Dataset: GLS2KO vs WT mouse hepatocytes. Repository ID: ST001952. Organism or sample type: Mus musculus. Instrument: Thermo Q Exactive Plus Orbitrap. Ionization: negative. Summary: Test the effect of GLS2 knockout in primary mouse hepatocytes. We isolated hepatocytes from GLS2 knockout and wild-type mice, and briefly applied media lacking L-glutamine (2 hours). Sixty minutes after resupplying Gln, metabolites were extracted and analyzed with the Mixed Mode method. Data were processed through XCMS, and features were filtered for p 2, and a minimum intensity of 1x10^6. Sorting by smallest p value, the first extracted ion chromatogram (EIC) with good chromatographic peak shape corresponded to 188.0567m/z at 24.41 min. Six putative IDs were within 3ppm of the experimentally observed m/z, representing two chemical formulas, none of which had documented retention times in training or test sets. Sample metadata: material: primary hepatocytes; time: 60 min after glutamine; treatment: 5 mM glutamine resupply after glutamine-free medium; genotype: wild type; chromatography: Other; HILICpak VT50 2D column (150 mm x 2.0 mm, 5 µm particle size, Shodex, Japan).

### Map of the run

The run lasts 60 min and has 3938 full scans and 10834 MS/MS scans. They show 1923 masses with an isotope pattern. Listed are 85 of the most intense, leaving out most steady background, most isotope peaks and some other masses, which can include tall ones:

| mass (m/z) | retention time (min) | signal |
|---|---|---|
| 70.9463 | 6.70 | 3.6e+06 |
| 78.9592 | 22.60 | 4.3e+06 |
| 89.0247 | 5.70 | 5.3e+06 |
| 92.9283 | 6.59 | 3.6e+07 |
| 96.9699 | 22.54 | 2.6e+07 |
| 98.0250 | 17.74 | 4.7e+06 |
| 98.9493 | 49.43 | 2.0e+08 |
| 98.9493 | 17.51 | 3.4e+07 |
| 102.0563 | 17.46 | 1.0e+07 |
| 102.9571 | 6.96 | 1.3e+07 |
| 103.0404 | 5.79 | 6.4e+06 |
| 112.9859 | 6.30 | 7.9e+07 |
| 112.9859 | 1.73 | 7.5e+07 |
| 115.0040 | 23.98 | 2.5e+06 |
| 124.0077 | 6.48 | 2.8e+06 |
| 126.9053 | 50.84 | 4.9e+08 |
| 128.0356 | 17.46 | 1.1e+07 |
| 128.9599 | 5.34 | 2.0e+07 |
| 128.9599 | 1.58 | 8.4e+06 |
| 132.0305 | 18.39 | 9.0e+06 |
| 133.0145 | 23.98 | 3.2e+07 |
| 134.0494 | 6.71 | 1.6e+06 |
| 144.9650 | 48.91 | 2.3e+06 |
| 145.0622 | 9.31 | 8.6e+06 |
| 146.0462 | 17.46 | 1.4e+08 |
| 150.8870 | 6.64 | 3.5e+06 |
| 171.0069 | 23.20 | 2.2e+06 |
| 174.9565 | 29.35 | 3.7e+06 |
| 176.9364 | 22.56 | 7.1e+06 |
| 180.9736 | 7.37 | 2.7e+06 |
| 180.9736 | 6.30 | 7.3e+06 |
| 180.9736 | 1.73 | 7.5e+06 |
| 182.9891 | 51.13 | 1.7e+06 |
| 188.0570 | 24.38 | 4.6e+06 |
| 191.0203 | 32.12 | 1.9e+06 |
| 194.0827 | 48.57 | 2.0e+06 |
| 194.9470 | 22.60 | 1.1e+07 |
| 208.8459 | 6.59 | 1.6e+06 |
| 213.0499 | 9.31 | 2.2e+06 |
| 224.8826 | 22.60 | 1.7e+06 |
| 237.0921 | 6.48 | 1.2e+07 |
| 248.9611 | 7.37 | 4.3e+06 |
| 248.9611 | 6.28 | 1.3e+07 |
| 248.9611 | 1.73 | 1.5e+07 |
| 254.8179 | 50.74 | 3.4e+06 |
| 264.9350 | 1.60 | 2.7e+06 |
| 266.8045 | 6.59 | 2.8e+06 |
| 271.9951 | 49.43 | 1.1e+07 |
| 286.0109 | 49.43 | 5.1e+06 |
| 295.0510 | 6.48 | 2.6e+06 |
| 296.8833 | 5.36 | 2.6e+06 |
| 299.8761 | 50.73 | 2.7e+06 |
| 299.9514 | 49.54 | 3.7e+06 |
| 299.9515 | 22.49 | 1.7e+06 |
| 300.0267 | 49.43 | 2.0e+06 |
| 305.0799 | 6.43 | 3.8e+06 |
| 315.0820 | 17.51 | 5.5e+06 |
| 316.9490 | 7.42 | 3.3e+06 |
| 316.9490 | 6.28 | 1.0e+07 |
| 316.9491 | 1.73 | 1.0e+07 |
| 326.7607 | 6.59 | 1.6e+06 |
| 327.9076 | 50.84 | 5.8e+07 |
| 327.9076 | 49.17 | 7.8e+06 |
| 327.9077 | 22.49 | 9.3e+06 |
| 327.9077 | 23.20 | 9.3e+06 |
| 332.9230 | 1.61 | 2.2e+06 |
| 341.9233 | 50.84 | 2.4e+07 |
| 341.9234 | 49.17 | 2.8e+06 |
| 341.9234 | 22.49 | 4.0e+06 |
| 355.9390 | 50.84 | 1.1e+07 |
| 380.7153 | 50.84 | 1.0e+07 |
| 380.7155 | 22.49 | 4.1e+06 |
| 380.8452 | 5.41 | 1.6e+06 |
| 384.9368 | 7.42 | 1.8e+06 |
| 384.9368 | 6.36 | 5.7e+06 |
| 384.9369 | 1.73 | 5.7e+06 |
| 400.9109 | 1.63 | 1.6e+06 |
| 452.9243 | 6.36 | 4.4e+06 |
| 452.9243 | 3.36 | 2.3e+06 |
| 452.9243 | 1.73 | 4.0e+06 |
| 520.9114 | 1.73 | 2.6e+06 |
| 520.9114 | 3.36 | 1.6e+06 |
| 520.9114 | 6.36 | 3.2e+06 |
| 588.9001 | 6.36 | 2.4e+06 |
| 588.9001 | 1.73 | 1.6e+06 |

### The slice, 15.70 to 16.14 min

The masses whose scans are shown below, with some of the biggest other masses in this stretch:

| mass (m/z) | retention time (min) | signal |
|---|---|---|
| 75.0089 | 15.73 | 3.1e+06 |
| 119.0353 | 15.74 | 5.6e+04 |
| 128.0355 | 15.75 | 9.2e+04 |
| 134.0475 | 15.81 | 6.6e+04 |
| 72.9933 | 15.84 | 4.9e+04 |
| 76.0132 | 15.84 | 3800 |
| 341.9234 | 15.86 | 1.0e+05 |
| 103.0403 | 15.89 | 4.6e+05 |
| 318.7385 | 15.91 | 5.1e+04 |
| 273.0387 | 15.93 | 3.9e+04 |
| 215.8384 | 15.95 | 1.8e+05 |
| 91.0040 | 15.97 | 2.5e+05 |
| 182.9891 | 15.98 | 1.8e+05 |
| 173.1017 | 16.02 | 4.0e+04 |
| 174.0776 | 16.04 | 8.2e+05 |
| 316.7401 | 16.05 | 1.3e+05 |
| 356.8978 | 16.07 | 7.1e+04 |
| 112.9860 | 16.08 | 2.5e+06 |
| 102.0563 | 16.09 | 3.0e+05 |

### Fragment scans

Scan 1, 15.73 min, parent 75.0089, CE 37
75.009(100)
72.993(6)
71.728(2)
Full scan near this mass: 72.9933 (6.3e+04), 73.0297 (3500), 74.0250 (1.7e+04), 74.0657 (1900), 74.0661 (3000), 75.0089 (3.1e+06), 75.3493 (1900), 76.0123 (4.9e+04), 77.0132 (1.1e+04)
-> Ion formula C2H3O3-; adduct and structure open. May be an in-source fragment.

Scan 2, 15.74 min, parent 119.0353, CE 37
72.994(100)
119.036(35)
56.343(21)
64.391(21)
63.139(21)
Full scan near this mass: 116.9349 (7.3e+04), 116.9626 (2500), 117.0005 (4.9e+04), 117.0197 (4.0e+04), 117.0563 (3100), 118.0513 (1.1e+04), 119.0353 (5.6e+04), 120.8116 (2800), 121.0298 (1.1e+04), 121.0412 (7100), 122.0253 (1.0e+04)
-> Ion formula C4H7O4-; adduct and structure open. A better scan would help confirm this. (p = 0.98).
Annotated peaks: 119.036: precursor | 72.994: C2HO3- (loss of C2H6O)

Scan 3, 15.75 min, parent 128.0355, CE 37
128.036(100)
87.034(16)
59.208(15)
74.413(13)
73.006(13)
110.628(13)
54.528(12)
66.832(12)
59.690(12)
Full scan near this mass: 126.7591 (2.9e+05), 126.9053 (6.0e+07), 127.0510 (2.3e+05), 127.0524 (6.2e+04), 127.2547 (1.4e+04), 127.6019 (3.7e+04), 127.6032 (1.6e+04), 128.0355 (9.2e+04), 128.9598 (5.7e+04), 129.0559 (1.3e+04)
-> Ion formula C5H6NO3-; adduct and structure open. A better scan would help confirm this. Much of the strong signal is not assigned to this ion.

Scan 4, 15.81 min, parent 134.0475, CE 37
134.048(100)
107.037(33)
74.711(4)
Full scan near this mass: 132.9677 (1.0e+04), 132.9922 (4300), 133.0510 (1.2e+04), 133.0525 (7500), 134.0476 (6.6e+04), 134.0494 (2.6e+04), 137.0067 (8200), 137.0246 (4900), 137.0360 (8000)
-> Ion formula C5H4N5-; adduct and structure open. A better scan would help confirm this. (p = 0.98).
Annotated peaks: 134.048: precursor | 107.037: C4H3N4- (loss of HCN)

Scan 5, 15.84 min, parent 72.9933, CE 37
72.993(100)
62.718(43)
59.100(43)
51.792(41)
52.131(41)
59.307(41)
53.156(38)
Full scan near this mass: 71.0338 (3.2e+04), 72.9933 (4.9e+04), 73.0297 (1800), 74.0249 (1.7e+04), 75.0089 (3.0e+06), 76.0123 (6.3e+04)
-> Ion formula C2HO3-; adduct and structure open. A better scan would help confirm this. Much of the strong signal is not assigned to this ion.

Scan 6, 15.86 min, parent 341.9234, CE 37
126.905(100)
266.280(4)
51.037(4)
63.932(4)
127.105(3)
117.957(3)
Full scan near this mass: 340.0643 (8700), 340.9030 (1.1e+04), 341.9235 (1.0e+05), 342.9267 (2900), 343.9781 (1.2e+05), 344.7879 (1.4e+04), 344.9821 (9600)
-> Reads as inorganic or metal-containing ion. (p = 0.65)

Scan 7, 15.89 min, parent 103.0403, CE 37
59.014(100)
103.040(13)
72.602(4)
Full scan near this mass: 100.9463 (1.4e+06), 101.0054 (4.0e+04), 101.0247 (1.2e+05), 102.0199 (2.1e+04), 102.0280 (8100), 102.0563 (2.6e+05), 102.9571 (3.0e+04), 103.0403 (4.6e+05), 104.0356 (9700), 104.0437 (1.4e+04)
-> Ion formula C4H7O3-; adduct and structure open. A better scan would help confirm this. (p = 0.98).
Annotated peaks: 103.040: precursor | 59.014: C2H3O2- (loss of C2H4O)

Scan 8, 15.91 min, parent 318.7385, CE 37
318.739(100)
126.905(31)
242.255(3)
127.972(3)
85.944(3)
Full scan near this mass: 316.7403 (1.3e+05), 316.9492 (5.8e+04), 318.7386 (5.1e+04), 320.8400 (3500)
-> Reads as inorganic or metal-containing ion. (p = 0.65)

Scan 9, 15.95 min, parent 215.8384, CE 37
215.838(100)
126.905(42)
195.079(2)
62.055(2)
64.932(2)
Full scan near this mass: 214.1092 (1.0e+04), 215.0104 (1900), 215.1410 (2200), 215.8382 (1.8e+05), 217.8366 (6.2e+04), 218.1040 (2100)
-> Reads as inorganic or metal-containing ion. (p = 0.65)

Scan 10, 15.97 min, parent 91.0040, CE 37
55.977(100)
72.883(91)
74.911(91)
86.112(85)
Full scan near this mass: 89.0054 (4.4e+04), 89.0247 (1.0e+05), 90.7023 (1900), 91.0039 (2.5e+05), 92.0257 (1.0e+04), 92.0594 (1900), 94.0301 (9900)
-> Best ion formula, uncertain: C2H3O4-. This ion alone may not settle the call. Much of the strong signal is not assigned to this ion.

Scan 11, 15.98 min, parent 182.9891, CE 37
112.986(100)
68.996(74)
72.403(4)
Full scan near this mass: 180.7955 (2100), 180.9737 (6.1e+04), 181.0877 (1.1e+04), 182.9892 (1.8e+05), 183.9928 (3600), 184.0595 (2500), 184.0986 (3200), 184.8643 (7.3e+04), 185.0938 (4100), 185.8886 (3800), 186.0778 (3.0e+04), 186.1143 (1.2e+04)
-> Ion formula C3HF6O2-; adduct and structure open. (p = 0.99). Class: Organooxygen compounds.
Annotated peaks: 112.986: C2F3O2- (loss of CHF3) | 68.996: CF3- (loss of C2HF3O2)

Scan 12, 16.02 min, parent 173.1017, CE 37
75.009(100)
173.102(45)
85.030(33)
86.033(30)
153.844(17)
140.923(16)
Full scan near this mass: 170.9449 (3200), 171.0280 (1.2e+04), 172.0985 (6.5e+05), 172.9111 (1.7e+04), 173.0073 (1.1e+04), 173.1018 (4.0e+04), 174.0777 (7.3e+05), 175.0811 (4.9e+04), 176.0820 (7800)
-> C8H14NO3-; most likely C8H15NO3 as [M-H]-. No structure assigned. What was isolated is the M+1 isotope of that ion. (p = 0.79)

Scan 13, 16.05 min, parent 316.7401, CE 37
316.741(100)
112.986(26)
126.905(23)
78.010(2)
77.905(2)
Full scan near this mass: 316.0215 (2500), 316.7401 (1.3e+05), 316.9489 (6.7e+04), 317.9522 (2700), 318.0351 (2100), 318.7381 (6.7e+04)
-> Reads as inorganic or metal-containing ion. (p = 0.65)

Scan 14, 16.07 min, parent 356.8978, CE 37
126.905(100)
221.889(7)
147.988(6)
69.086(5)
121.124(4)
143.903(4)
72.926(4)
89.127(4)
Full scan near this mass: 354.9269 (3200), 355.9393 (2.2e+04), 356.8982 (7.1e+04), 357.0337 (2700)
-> Reads as inorganic or metal-containing ion. (p = 0.65)

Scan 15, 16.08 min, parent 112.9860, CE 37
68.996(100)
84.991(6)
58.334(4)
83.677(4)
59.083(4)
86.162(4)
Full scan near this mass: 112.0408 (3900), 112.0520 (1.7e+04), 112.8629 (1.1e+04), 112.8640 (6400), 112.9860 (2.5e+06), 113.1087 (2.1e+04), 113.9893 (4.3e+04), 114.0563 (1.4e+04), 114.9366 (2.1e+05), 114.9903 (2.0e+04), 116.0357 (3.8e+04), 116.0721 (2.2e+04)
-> C2F3O2-; most likely C2HF3O2 as [M-H]-. No structure assigned. (p = 0.99).
Annotated peaks: 84.991: CF3O- (loss of CO) | 68.996: CF3- (loss of CO2)
Possible structures for C2HF3O2 [M-H]- (probability): Trifluoroacetic acid, O=C(O)C(F)(F)F: 0.48 | 2,2-difluoro-2-hydroxyacetyl fluoride, O=C(F)C(O)(F)F: 0.14 | fluoro 2,2-difluoroacetate, O=C(OF)C(F)F: 0.03 | other: 0.35

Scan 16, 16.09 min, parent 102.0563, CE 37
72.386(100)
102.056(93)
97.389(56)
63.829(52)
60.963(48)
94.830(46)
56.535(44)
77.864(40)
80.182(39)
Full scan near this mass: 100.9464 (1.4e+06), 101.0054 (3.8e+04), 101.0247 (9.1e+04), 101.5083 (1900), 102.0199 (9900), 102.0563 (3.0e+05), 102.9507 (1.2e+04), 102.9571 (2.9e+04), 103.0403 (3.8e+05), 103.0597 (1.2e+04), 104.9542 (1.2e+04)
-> Best ion formula, uncertain: C4H8NO2-. May be an in-source fragment. Much of the strong signal is not assigned to this ion.

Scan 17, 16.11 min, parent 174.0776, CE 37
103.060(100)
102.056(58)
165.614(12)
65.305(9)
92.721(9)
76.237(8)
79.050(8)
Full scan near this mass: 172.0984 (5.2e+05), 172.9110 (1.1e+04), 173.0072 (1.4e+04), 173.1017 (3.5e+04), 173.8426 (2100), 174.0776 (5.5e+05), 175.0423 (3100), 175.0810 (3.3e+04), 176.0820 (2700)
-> C7H12NO4-; most likely C7H13NO4 as [M-H]-. No structure assigned. Much of the strong signal is not assigned to this ion.

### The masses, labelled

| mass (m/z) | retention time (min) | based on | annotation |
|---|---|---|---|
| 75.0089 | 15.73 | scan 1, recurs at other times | probably C2H3O3- (perhaps background, or a peak's tail) |
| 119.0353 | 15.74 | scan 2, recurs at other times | probably C4H7O4- (perhaps background, or a peak's tail) |
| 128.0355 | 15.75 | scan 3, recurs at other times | probably C5H6NO3- (the spectrum may be mixed) (perhaps background, or a peak's tail) |
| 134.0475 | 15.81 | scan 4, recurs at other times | probably C5H4N5- (perhaps background, or a peak's tail) |
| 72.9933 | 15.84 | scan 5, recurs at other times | probably C2HO3- (the spectrum may be mixed) (perhaps background, or a peak's tail) |
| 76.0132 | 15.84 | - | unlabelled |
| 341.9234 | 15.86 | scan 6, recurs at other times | probably an inorganic or metal-containing ion (perhaps background, or a peak's tail) |
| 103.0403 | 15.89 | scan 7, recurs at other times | probably C4H7O3- (perhaps background, or a peak's tail) |
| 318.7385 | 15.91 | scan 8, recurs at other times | probably an inorganic or metal-containing ion (perhaps background, or a peak's tail) |
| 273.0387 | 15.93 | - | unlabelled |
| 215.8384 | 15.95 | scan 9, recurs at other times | probably an inorganic or metal-containing ion (perhaps background, or a peak's tail) |
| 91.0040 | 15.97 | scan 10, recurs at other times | tentatively C2H3O4- (the spectrum may be mixed) (perhaps background, or a peak's tail) |
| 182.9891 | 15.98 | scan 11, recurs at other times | C3HF6O2- (perhaps background, or a peak's tail) |
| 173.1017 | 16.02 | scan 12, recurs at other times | perhaps an isotope peak of C8H14NO3- (perhaps background, or a peak's tail) |
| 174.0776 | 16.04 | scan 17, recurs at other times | probably C7H13NO4 [M-H]- (the spectrum may be mixed) (perhaps background, or a peak's tail) |
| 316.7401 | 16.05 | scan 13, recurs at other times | probably an inorganic or metal-containing ion (perhaps background, or a peak's tail) |
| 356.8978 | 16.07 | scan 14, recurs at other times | probably an inorganic or metal-containing ion (perhaps background, or a peak's tail) |
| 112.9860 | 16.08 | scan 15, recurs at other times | probably C2HF3O2 [M-H]- (perhaps background, or a peak's tail) |
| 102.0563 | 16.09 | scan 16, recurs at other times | tentatively C4H8NO2- (the spectrum may be mixed) (perhaps background, or a peak's tail) |